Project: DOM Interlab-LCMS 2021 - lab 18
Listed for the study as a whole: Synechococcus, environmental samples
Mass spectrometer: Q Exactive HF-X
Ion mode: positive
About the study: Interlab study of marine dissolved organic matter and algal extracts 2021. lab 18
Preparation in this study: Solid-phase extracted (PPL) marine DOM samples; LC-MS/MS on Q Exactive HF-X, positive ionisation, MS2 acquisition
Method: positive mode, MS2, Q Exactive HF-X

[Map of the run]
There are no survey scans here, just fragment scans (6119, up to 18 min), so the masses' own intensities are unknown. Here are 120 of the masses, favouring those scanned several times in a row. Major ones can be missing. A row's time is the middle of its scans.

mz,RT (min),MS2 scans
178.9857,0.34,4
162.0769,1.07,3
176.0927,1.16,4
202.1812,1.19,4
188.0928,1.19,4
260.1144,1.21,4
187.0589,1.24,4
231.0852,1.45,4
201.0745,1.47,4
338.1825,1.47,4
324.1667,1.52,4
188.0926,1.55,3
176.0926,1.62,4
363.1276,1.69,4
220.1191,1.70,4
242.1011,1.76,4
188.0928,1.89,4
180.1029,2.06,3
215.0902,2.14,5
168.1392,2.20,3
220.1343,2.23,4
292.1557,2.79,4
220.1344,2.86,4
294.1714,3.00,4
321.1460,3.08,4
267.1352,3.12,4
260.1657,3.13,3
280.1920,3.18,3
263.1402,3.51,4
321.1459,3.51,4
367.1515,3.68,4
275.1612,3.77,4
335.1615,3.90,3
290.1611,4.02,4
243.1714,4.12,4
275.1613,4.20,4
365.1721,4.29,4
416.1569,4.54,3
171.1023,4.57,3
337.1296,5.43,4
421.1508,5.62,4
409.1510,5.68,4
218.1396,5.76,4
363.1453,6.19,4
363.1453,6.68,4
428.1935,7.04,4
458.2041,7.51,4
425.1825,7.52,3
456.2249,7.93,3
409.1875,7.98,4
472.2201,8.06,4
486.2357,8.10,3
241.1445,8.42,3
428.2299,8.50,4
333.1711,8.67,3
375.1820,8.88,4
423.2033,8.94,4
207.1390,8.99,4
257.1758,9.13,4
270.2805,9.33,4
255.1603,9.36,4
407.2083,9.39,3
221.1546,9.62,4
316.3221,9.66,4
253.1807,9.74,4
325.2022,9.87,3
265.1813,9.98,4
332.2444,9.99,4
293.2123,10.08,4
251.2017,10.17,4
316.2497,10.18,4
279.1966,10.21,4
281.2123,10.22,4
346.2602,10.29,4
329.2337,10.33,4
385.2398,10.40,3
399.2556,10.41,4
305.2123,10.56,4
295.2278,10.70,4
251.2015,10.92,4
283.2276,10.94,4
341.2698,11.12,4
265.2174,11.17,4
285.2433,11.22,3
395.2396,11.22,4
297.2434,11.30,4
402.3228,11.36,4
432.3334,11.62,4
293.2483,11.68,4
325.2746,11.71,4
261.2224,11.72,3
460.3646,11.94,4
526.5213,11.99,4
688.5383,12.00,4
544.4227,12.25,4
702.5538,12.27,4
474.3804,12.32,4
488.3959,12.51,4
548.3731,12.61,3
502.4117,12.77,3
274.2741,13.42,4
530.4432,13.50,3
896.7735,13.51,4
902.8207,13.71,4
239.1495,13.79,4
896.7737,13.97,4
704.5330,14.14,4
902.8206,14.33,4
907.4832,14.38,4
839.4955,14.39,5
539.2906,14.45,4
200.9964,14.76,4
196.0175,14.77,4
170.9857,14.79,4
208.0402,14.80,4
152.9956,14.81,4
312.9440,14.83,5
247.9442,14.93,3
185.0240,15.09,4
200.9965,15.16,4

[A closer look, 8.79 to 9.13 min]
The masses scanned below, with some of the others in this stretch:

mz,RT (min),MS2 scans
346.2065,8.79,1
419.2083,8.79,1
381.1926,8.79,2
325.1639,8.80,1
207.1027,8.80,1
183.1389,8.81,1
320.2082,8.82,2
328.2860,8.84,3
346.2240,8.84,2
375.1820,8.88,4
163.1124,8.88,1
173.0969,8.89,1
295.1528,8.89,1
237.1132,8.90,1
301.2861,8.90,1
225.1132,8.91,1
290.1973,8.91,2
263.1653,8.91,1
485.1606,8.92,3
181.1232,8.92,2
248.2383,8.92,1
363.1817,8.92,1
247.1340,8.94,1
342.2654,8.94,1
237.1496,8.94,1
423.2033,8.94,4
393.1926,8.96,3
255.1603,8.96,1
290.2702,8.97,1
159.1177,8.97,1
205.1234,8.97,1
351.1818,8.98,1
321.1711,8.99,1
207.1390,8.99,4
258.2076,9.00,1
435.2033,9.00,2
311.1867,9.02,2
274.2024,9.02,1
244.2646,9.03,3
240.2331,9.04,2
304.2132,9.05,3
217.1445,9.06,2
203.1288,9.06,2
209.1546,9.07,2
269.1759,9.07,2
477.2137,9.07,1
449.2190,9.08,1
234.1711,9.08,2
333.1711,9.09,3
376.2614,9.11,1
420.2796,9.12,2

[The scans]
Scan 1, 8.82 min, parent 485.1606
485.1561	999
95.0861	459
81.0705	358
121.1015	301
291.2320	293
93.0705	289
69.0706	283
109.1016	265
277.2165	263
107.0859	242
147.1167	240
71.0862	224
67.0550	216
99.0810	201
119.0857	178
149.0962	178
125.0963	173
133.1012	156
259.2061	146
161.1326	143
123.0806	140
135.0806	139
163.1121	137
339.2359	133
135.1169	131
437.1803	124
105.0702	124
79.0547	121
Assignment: Formula only (level 4): C24H30O8, [M+K]+.
Fragment ions:
  485.1561 C24H30KO8+ precursor
  259.2061 C18H27O+
  163.1121 C11H15O+
  161.1326 C12H17+
  149.0962 C10H13O+
  147.1167 C11H15+
  135.1169 C10H15+
  135.0806 C9H11O+
  133.1012 C10H13+
  125.0963 C8H13O+
  123.0806 C8H11O+
  121.1015 C9H13+
  119.0857 C9H11+
  109.1016 C8H13+
  107.0859 C8H11+
  105.0702 C8H9+
  99.0810 C6H11O+
  95.0861 C7H11+
  93.0705 C7H9+
  81.0705 C6H9+
  79.0547 C6H7+
  71.0862 C5H11+
  69.0706 C5H9+
  67.0550 C5H7+

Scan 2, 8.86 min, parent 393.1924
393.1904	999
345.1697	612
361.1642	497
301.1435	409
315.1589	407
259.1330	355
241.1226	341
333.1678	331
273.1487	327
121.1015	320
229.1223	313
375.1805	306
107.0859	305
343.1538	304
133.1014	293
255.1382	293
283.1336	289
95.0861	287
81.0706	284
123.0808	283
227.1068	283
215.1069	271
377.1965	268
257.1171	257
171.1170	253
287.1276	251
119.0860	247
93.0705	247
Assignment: Likely formula C21H28O7 ([M+H]+, ion C21H29O7+). (p = 0.71).
Fragment ions:
  393.1904 C21H29O7+ precursor
  375.1805 C21H27O6+ (loss of H2O)
  361.1642 C20H25O6+ (loss of CH4O)
  345.1697 C20H25O5+ (loss of CH4O2)
  343.1538 C20H23O5+
  315.1589 C19H23O4+ (loss of C2H6O3)
  301.1435 C18H21O4+ (loss of C3H8O3)
  287.1276 C17H19O4+
  283.1336 C18H19O3+
  273.1487 C17H21O3+
  259.1330 C16H19O3+
  257.1171 C16H17O3+
  255.1382 C17H19O2+
  241.1226 C16H17O2+
  229.1223 C15H17O2+
  227.1068 C15H15O2+
  215.1069 C14H15O2+
  171.1170 C13H15+
  133.1014 C10H13+
  123.0808 C8H11O+
  121.1015 C9H13+
  119.0860 C9H11+
  107.0859 C8H11+
  95.0861 C7H11+
  93.0705 C7H9+
  81.0706 C6H9+

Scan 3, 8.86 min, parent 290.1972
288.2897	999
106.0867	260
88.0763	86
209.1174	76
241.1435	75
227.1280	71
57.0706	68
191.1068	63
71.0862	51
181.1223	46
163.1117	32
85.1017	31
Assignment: Composition C14H28NO5+; not identified further. Some main peaks are unassigned, so the spectrum may be mixed.

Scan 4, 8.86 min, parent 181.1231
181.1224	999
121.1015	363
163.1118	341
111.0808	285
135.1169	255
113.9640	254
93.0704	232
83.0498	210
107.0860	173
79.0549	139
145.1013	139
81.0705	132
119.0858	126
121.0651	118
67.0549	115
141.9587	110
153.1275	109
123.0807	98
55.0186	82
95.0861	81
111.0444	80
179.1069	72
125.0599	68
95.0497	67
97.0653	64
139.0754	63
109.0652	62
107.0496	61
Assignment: Composition C11H17O2+; not identified further. (p = 1.00).
Fragment ions:
  181.1224 C11H17O2+ precursor
  163.1118 C11H15O+ (loss of H2O)
  153.1275 C10H17O+ (loss of CO)
  145.1013 C11H13+ (loss of 2 H2O)
  139.0754 C8H11O2+ (loss of C3H6)
  135.1169 C10H15+ (loss of CH2O2)
  125.0599 C7H9O2+ (loss of C4H8)
  123.0807 C8H11O+ (loss of C3H6O)
  121.1015 C9H13+ (loss of C2H4O2)
  121.0651 C8H9O+ (loss of C3H8O)
  119.0858 C9H11+ (loss of C2H6O2)
  111.0808 C7H11O+ (loss of C4H6O)
  111.0444 C6H7O2+ (loss of C5H10)
  109.0652 C7H9O+ (loss of C4H8O)
  107.0860 C8H11+ (loss of C3H6O2)
  107.0496 C7H7O+ (loss of C4H10O)
  97.0653 C6H9O+ (loss of C5H8O)
  95.0861 C7H11+ (loss of C4H6O2)
  95.0497 C6H7O+ (loss of C5H10O)
  93.0704 C7H9+ (loss of C4H8O2)
  83.0498 C5H7O+ (loss of C6H10O)
  81.0705 C6H9+
  79.0549 C6H7+
  67.0549 C5H7+
  55.0186 C3H3O+

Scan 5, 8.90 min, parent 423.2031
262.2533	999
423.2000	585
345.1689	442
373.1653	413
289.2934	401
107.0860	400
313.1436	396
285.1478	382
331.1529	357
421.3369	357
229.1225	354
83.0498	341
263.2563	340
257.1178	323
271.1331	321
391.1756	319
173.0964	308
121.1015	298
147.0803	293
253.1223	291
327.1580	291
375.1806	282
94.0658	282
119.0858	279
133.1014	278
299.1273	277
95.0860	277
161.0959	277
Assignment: Tentative composition C22H31O8+. (p = 0.81).
Fragment ions:
  423.2000 C22H31O8+ precursor
  391.1756 C21H27O7+ (loss of CH4O)
  375.1806 C21H27O6+ (loss of CH4O2)
  373.1653 C21H25O6+
  345.1689 C20H25O5+ (loss of C2H6O3)
  327.1580 C20H23O4+
  313.1436 C19H21O4+
  285.1478 C18H21O3+
  271.1331 C17H19O3+
  257.1178 C16H17O3+
  229.1225 C15H17O2+
  173.0964 C12H13O+
  161.0959 C11H13O+
  147.0803 C10H11O+
  133.1014 C10H13+
  121.1015 C9H13+
  119.0858 C9H11+
  107.0860 C8H11+
  95.0860 C7H11+
  83.0498 C5H7O+

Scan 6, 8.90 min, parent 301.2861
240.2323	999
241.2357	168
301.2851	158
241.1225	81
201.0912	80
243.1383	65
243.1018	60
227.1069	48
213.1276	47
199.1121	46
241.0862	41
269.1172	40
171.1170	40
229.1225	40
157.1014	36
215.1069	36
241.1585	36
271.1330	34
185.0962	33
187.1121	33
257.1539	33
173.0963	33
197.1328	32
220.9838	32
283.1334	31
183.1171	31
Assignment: Likely formula C17H36N2O2 ([M+H]+, ion C17H37N2O2+). (p = 0.77).
Candidates, with the chance of each:
  38% lauramidopropyl dimethylamine oxide, CCCCCCCCCCCC(=O)NCCC[N+](C)(C)[O-] as [M+H]+
  6% N-[3-(2-hydroxyethylamino)propyl]dodecanamide, CCCCCCCCCCCC(=O)NCCCNCCO as [M+H]+
  6% 3-(dodecanoylamino)propyl-hydroxy-dimethylazanium, CCCCCCCCCCCC(=O)NCCC[N+](C)(C)O as [M]+
  5% N-[3-(1-hydroxyethylamino)propyl]dodecanamide, CCCCCCCCCCCC(=O)NCCCNC(C)O as [M+H]+
  45% none of these
Fragment ions:
  301.2851 C17H37N2O2+ precursor
  240.2323 C15H30NO+ (loss of C2H7NO)

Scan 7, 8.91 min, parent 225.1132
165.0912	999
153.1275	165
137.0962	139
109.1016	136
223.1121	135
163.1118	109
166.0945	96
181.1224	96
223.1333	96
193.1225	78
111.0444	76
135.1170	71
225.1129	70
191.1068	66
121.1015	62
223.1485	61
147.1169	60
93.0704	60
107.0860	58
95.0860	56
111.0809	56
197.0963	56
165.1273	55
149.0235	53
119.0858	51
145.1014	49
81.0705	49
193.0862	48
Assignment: Likely formula C12H16O4 ([M+H]+, ion C12H17O4+). (p = 0.92).
Fragment ions:
  225.1129 C12H17O4+ precursor
  193.0862 C11H13O3+ (loss of CH4O)
  181.1224 C11H17O2+ (loss of CO2)
  165.0912 C10H13O2+ (loss of C2H4O2)
  163.1118 C11H15O+ (loss of CH2O3)
  153.1275 C10H17O+ (loss of C2O3)
  147.1169 C11H15+ (loss of CH2O4)
  145.1014 C11H13+ (loss of CH4O4)
  137.0962 C9H13O+ (loss of C3H4O3)
  135.1170 C10H15+ (loss of C2H2O4)
  121.1015 C9H13+
  119.0858 C9H11+
  111.0809 C7H11O+
  111.0444 C6H7O2+
  109.1016 C8H13+
  107.0860 C8H11+
  95.0860 C7H11+
  93.0704 C7H9+
  81.0705 C6H9+

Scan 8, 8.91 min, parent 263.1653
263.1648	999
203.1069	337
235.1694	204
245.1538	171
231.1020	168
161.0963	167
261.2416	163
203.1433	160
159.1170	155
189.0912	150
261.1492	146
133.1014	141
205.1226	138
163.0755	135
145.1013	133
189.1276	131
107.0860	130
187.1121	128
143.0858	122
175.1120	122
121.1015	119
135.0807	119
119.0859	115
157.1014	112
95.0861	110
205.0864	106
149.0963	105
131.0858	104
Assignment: Composition C16H23O3+; not identified further. (p = 1.00).
Fragment ions:
  263.1648 C16H23O3+ precursor
  245.1538 C16H21O2+ (loss of H2O)
  235.1694 C15H23O2+ (loss of CO)
  205.1226 C13H17O2+ (loss of C3H6O)
  205.0864 C12H13O3+ (loss of C4H10)
  203.1433 C14H19O+ (loss of C2H4O2)
  203.1069 C13H15O2+ (loss of C3H8O)
  189.1276 C13H17O+ (loss of C3H6O2)
  189.0912 C12H13O2+ (loss of C4H10O)
  187.1121 C13H15O+ (loss of C3H8O2)
  175.1120 C12H15O+ (loss of C4H8O2)
  163.0755 C10H11O2+
  161.0963 C11H13O+
  159.1170 C12H15+
  157.1014 C12H13+
  149.0963 C10H13O+
  145.1013 C11H13+
  143.0858 C11H11+
  135.0807 C9H11O+
  133.1014 C10H13+
  131.0858 C10H11+
  121.1015 C9H13+
  119.0859 C9H11+
  107.0860 C8H11+
  95.0861 C7H11+

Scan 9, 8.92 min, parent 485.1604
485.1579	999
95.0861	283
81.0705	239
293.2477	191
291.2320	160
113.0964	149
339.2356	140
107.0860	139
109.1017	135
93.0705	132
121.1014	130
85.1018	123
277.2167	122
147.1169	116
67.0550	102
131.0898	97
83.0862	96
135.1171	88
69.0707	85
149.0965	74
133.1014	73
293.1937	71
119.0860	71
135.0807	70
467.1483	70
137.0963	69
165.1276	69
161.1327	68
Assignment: Precursor loses H2O to 467.1483. Small ions: 161.1327 C12H17+, 147.1169 C11H15+, 135.1171 C10H15+, 133.1014 C10H13+, 121.1014 C9H13+, 119.0860 C9H11+, 109.1017 C8H13+, 107.0860 C8H11+, 95.0861 C7H11+, 93.0705 C7H9+, 85.1018 C6H13+, 83.0862 C6H11+, 81.0705 C6H9+, 69.0707 C5H9+, 67.0550 C5H7+.

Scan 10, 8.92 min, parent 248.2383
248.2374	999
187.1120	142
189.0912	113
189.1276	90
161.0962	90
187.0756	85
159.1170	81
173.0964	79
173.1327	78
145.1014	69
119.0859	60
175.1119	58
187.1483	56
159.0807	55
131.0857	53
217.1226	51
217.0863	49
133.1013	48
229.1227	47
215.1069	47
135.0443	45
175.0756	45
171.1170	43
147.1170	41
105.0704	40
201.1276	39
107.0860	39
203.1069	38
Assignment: Small ions: 147.1170 C11H15+, 133.1013 C10H13+, 119.0859 C9H11+, 107.0860 C8H11+, 105.0704 C8H9+.

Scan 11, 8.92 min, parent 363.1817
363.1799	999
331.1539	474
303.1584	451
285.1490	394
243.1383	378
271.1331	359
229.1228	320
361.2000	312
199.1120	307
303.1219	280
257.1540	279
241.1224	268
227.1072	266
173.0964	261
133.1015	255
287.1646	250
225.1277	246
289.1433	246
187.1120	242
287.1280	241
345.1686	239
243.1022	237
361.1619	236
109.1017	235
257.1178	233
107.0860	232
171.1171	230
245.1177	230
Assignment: Likely formula C20H26O6 ([M+H]+, ion C20H27O6+). (p = 0.91).
Fragment ions:
  363.1799 C20H27O6+ precursor
  345.1686 C20H25O5+ (loss of H2O)
  331.1539 C19H23O5+ (loss of CH4O)
  303.1584 C18H23O4+ (loss of C2H4O2)
  303.1219 C17H19O5+ (loss of C3H8O)
  289.1433 C17H21O4+ (loss of C3H6O2)
  287.1646 C18H23O3+ (loss of C2H4O3)
  287.1280 C17H19O4+ (loss of C3H8O2)
  285.1490 C18H21O3+ (loss of C2H6O3)
  271.1331 C17H19O3+ (loss of C3H8O3)
  257.1540 C17H21O2+
  257.1178 C16H17O3+
  245.1177 C15H17O3+
  243.1383 C16H19O2+
  243.1022 C15H15O3+
  241.1224 C16H17O2+
  229.1228 C15H17O2+
  227.1072 C15H15O2+
  225.1277 C16H17O+
  199.1120 C14H15O+
  187.1120 C13H15O+
  173.0964 C12H13O+
  171.1171 C13H15+
  133.1015 C10H13+
  109.1017 C8H13+
  107.0860 C8H11+

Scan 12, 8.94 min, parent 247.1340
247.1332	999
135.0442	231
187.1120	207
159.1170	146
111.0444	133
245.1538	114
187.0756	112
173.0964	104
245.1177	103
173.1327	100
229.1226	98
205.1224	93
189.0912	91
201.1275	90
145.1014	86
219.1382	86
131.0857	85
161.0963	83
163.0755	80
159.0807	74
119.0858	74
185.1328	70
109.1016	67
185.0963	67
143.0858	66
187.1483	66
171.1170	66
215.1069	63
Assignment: Composition C15H19O3+; not identified further. (p = 1.00).
Fragment ions:
  247.1332 C15H19O3+ precursor
  229.1226 C15H17O2+ (loss of H2O)
  219.1382 C14H19O2+ (loss of CO)
  215.1069 C14H15O2+ (loss of CH4O)
  205.1224 C13H17O2+ (loss of C2H2O)
  201.1275 C14H17O+ (loss of CH2O2)
  189.0912 C12H13O2+ (loss of C3H6O)
  187.1120 C13H15O+ (loss of C2H4O2)
  187.0756 C12H11O2+ (loss of C3H8O)
  185.1328 C14H17+ (loss of CH2O3)
  185.0963 C13H13O+ (loss of C2H6O2)
  173.1327 C13H17+ (loss of C2H2O3)
  173.0964 C12H13O+ (loss of C3H6O2)
  171.1170 C13H15+ (loss of C2H4O3)
  163.0755 C10H11O2+ (loss of C5H8O)
  161.0963 C11H13O+ (loss of C4H6O2)
  159.1170 C12H15+ (loss of C3H4O3)
  159.0807 C11H11O+ (loss of C4H8O2)
  145.1014 C11H13+
  143.0858 C11H11+
  135.0442 C8H7O2+
  131.0857 C10H11+
  119.0858 C9H11+
  111.0444 C6H7O2+
  109.1016 C8H13+

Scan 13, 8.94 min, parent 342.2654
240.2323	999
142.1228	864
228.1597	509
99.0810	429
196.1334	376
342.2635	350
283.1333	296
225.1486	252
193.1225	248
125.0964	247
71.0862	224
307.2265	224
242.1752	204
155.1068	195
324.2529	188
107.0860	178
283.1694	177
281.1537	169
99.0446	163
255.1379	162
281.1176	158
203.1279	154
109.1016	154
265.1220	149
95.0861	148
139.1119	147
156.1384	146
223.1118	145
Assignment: Composition C19H36NO4+; not identified further. (p = 0.94).
Fragment ions:
  342.2635 C19H36NO4+ precursor
  324.2529 C19H34NO3+ (loss of H2O)
  307.2265 C19H31O3+ (loss of H2O + NH3)
  242.1752 C13H24NO3+
  240.2323 C15H30NO+
  228.1597 C12H22NO3+
  225.1486 C13H21O3+
  203.1279 C10H19O4+
  196.1334 C11H18NO2+
  156.1384 C9H18NO+
  155.1068 C9H15O2+
  139.1119 C9H15O+
  125.0964 C8H13O+
  109.1016 C8H13+
  107.0860 C8H11+
  99.0810 C6H11O+
  99.0446 C5H7O2+
  95.0861 C7H11+
  71.0862 C5H11+

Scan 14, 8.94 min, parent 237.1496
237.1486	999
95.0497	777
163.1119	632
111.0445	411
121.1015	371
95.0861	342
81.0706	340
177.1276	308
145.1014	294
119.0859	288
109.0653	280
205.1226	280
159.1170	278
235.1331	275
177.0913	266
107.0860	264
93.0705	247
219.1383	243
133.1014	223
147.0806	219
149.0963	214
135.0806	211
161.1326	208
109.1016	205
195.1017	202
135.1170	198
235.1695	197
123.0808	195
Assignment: Composition C14H21O3+; not identified further. (p = 1.00).
Fragment ions:
  237.1486 C14H21O3+ precursor
  219.1383 C14H19O2+ (loss of H2O)
  205.1226 C13H17O2+ (loss of CH4O)
  195.1017 C11H15O3+ (loss of C3H6)
  177.1276 C12H17O+ (loss of C2H4O2)
  177.0913 C11H13O2+ (loss of C3H8O)
  163.1119 C11H15O+ (loss of C3H6O2)
  161.1326 C12H17+ (loss of C2H4O3)
  159.1170 C12H15+ (loss of C2H6O3)
  149.0963 C10H13O+ (loss of C4H8O2)
  147.0806 C10H11O+ (loss of C4H10O2)
  145.1014 C11H13+ (loss of C3H8O3)
  135.1170 C10H15+
  135.0806 C9H11O+
  133.1014 C10H13+
  123.0808 C8H11O+
  121.1015 C9H13+
  119.0859 C9H11+
  111.0445 C6H7O2+
  109.1016 C8H13+
  109.0653 C7H9O+
  107.0860 C8H11+
  95.0861 C7H11+
  95.0497 C6H7O+
  93.0705 C7H9+
  81.0706 C6H9+

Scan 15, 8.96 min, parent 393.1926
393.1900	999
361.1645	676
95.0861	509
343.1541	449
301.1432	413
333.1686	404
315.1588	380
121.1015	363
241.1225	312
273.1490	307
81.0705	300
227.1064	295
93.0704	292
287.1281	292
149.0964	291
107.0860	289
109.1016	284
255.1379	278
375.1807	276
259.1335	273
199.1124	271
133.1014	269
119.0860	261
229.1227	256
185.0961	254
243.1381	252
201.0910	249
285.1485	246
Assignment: Composition C21H29O7+; not identified further. (p = 0.93).
Fragment ions:
  393.1900 C21H29O7+ precursor
  375.1807 C21H27O6+ (loss of H2O)
  361.1645 C20H25O6+ (loss of CH4O)
  343.1541 C20H23O5+
  333.1686 C19H25O5+ (loss of C2H4O2)
  315.1588 C19H23O4+ (loss of C2H6O3)
  301.1432 C18H21O4+ (loss of C3H8O3)
  287.1281 C17H19O4+
  285.1485 C18H21O3+
  273.1490 C17H21O3+
  259.1335 C16H19O3+
  255.1379 C17H19O2+
  243.1381 C16H19O2+
  241.1225 C16H17O2+
  229.1227 C15H17O2+
  227.1064 C15H15O2+
  201.0910 C13H13O2+
  199.1124 C14H15O+
  185.0961 C13H13O+
  149.0964 C10H13O+
  133.1014 C10H13+
  121.1015 C9H13+
  119.0860 C9H11+
  109.1016 C8H13+
  107.0860 C8H11+
  95.0861 C7H11+
  93.0704 C7H9+
  81.0705 C6H9+

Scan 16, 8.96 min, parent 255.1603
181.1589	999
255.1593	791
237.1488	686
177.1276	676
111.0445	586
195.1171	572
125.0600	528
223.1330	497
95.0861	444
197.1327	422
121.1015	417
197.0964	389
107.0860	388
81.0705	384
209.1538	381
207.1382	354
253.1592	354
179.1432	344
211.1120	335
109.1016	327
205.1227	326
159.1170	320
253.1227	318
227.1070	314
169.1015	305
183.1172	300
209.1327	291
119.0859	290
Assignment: Composition C14H23O4+; not identified further. (p = 0.96).
Fragment ions:
  255.1593 C14H23O4+ precursor
  237.1488 C14H21O3+ (loss of H2O)
  223.1330 C13H19O3+ (loss of CH4O)
  209.1538 C13H21O2+ (loss of CH2O2)
  207.1382 C13H19O2+ (loss of CH4O2)
  205.1227 C13H17O2+
  183.1172 C14H15+
  181.1589 C12H21O+ (loss of C2H2O3)
  179.1432 C12H19O+ (loss of C2H4O3)
  177.1276 C12H17O+ (loss of C2H6O3)
  169.1015 C13H13+
  159.1170 C12H15+
  125.0600 C7H9O2+
  121.1015 C9H13+
  119.0859 C9H11+
  111.0445 C6H7O2+
  109.1016 C8H13+
  107.0860 C8H11+
  95.0861 C7H11+
  81.0705 C6H9+

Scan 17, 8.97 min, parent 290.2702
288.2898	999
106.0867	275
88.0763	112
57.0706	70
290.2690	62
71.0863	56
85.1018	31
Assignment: Composition C16H36NO3+; not identified further. Some main peaks are unassigned, so the spectrum may be mixed.

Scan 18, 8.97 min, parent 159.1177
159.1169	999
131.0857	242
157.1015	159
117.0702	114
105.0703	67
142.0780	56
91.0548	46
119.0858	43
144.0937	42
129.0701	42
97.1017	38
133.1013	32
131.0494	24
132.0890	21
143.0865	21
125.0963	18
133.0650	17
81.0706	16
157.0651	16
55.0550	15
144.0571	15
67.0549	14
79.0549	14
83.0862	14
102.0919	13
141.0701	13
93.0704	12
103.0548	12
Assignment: Composition C12H15+; not identified further. (p = 1.00).
Fragment ions:
  159.1169 C12H15+ precursor
  144.0937 C11H12+•
  143.0865 C11H11+ (loss of CH4)
  133.1013 C10H13+ (loss of C2H2)
  131.0857 C10H11+ (loss of C2H4)
  129.0701 C10H9+ (loss of C2H6)
  119.0858 C9H11+ (loss of C3H4)
  117.0702 C9H9+ (loss of C3H6)
  105.0703 C8H9+ (loss of C4H6)
  103.0548 C8H7+ (loss of C4H8)
  93.0704 C7H9+ (loss of C5H6)
  91.0548 C7H7+ (loss of C5H8)
  83.0862 C6H11+ (loss of C6H4)
  81.0706 C6H9+ (loss of C6H6)
  79.0549 C6H7+ (loss of C6H8)
  67.0549 C5H7+ (loss of C7H8)
  55.0550 C4H7+

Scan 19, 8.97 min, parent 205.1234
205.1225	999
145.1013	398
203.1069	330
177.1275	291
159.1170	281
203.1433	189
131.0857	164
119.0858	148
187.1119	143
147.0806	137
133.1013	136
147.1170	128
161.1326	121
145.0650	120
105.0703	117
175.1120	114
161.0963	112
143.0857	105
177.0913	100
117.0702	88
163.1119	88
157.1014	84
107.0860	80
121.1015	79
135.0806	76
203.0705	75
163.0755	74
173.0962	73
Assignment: Composition C13H17O2+; not identified further. (p = 0.99).
Fragment ions:
  205.1225 C13H17O2+ precursor
  187.1119 C13H15O+ (loss of H2O)
  177.1275 C12H17O+ (loss of CO)
  177.0913 C11H13O2+ (loss of C2H4)
  175.1120 C12H15O+ (loss of CH2O)
  173.0962 C12H13O+ (loss of CH4O)
  163.1119 C11H15O+ (loss of C2H2O)
  163.0755 C10H11O2+ (loss of C3H6)
  161.1326 C12H17+ (loss of CO2)
  161.0963 C11H13O+ (loss of C2H4O)
  159.1170 C12H15+ (loss of CH2O2)
  157.1014 C12H13+ (loss of CH4O2)
  147.1170 C11H15+ (loss of C2H2O2)
  147.0806 C10H11O+ (loss of C3H6O)
  145.1013 C11H13+ (loss of C2H4O2)
  145.0650 C10H9O+ (loss of C3H8O)
  143.0857 C11H11+ (loss of C2H6O2)
  135.0806 C9H11O+ (loss of C4H6O)
  133.1013 C10H13+ (loss of C3H4O2)
  131.0857 C10H11+ (loss of C3H6O2)
  121.1015 C9H13+ (loss of C4H4O2)
  119.0858 C9H11+ (loss of C4H6O2)
  117.0702 C9H9+ (loss of C4H8O2)
  107.0860 C8H11+ (loss of C5H6O2)
  105.0703 C8H9+

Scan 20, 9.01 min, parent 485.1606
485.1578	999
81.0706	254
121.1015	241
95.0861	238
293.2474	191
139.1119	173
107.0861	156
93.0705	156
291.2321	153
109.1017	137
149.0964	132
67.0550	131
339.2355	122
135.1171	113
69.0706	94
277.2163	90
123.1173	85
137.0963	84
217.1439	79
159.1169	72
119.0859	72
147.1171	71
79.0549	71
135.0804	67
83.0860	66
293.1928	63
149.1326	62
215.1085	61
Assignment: Ion C24H30KO8+; neutral C24H30O8, RDBE 10; structure open.
Fragment ions:
  485.1578 C24H30KO8+ precursor
  217.1439 C11H21O4+
  215.1085 C14H15O2+
  159.1169 C12H15+
  149.1326 C11H17+
  149.0964 C10H13O+
  147.1171 C11H15+
  139.1119 C9H15O+
  137.0963 C9H13O+
  135.1171 C10H15+
  135.0804 C9H11O+
  123.1173 C9H15+
  121.1015 C9H13+
  119.0859 C9H11+
  109.1017 C8H13+
  107.0861 C8H11+
  95.0861 C7H11+
  93.0705 C7H9+
  83.0860 C6H11+
  81.0706 C6H9+
  79.0549 C6H7+
  69.0706 C5H9+
  67.0550 C5H7+

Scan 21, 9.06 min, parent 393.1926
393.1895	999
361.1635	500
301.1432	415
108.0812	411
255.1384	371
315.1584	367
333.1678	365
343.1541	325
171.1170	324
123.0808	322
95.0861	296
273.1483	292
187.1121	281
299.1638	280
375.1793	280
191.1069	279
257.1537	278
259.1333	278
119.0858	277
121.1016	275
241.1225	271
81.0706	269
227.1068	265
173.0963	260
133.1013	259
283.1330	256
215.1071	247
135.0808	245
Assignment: Composition C21H29O7+; not identified further. (p = 0.95).
Fragment ions:
  393.1895 C21H29O7+ precursor
  375.1793 C21H27O6+ (loss of H2O)
  361.1635 C20H25O6+ (loss of CH4O)
  343.1541 C20H23O5+
  315.1584 C19H23O4+ (loss of C2H6O3)
  301.1432 C18H21O4+ (loss of C3H8O3)
  299.1638 C19H23O3+ (loss of C2H6O4)
  283.1330 C18H19O3+
  273.1483 C17H21O3+
  259.1333 C16H19O3+
  257.1537 C17H21O2+
  255.1384 C17H19O2+
  241.1225 C16H17O2+
  227.1068 C15H15O2+
  215.1071 C14H15O2+
  191.1069 C12H15O2+
  187.1121 C13H15O+
  173.0963 C12H13O+
  171.1170 C13H15+
  135.0808 C9H11O+
  133.1013 C10H13+
  123.0808 C8H11O+
  121.1016 C9H13+
  119.0858 C9H11+
  95.0861 C7H11+
  81.0706 C6H9+

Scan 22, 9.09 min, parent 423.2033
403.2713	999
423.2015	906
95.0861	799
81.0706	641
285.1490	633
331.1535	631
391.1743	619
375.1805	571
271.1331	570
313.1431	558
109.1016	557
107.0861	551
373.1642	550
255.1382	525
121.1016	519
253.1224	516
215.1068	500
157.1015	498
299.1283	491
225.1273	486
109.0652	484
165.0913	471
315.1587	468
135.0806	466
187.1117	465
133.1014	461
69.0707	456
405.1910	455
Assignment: Tentative composition C22H31O8+. (p = 0.57).
Fragment ions:
  423.2015 C22H31O8+ precursor
  405.1910 C22H29O7+ (loss of H2O)
  391.1743 C21H27O7+ (loss of CH4O)
  375.1805 C21H27O6+ (loss of CH4O2)
  373.1642 C21H25O6+
  331.1535 C19H23O5+ (loss of C3H8O3)
  315.1587 C19H23O4+
  313.1431 C19H21O4+
  285.1490 C18H21O3+
  271.1331 C17H19O3+
  255.1382 C17H19O2+
  225.1273 C16H17O+
  215.1068 C14H15O2+
  187.1117 C13H15O+
  165.0913 C10H13O2+
  157.1015 C12H13+
  135.0806 C9H11O+
  133.1014 C10H13+
  121.1016 C9H13+
  109.1016 C8H13+
  109.0652 C7H9O+
  107.0861 C8H11+
  95.0861 C7H11+
  81.0706 C6H9+
  69.0707 C5H9+

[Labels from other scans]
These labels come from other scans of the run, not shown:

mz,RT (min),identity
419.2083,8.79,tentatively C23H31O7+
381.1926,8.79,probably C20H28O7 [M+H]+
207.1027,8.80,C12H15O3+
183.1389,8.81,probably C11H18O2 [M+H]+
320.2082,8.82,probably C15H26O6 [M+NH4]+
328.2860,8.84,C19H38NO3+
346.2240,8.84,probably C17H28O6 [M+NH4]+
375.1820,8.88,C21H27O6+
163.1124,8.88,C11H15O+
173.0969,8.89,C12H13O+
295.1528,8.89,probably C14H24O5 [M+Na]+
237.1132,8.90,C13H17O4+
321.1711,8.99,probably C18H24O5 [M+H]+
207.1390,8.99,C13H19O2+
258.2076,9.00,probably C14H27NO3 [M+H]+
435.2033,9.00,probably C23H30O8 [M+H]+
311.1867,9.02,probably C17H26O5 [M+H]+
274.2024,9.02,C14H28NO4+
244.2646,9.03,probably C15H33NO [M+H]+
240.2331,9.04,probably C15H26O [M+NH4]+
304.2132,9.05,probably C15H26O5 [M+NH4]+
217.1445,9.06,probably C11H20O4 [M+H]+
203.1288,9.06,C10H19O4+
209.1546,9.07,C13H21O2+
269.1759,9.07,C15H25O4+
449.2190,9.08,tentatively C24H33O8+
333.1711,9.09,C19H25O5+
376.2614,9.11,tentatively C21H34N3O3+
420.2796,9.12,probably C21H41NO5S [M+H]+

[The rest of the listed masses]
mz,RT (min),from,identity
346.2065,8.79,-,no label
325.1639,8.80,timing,probably [M+Na]+ of the molecule that gives 320.2082 (C15H26O6)
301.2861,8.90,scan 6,probably C17H36N2O2 [M+H]+
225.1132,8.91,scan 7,probably C12H16O4 [M+H]+
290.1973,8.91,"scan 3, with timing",probably [M+NH4]+ of the molecule that gives 295.1528 (C14H24O5)
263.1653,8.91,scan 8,C16H23O3+
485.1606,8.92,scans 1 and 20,probably C24H30O8 [M+K]+
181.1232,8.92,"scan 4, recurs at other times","C11H17O2+ (perhaps background, or a peak's tail)"
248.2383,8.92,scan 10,no label
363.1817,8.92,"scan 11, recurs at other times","probably C20H26O6 [M+H]+ (perhaps background, or a peak's tail)"
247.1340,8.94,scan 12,C15H19O3+
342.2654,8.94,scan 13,C19H36NO4+
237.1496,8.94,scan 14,C14H21O3+
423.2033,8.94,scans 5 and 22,tentatively C22H31O8+
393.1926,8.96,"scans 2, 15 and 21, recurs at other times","probably C21H28O7 [M+H]+ (perhaps background, or a peak's tail)"
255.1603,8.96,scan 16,C14H23O4+
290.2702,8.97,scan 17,probably C16H36NO3+ (the spectrum may be mixed)
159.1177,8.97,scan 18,C12H15+
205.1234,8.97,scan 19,C13H17O2+
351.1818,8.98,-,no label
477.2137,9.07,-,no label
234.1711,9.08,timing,probably [M+NH4]+ of the molecule that gives 217.1445 (C11H20O4)

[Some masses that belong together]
- At 8.82 min, 2 masses probably come from one molecule, C15H26O6: 320.2082 [M+NH4]+ and 325.1639 [M+Na]+.
- At 8.89 min, 2 masses probably come from one molecule, C14H24O5: 295.1528 [M+Na]+ and 290.1973 [M+NH4]+.
- At 9.06 min, 2 masses probably come from one molecule, C11H20O4: 217.1445 [M+H]+ and 234.1711 [M+NH4]+.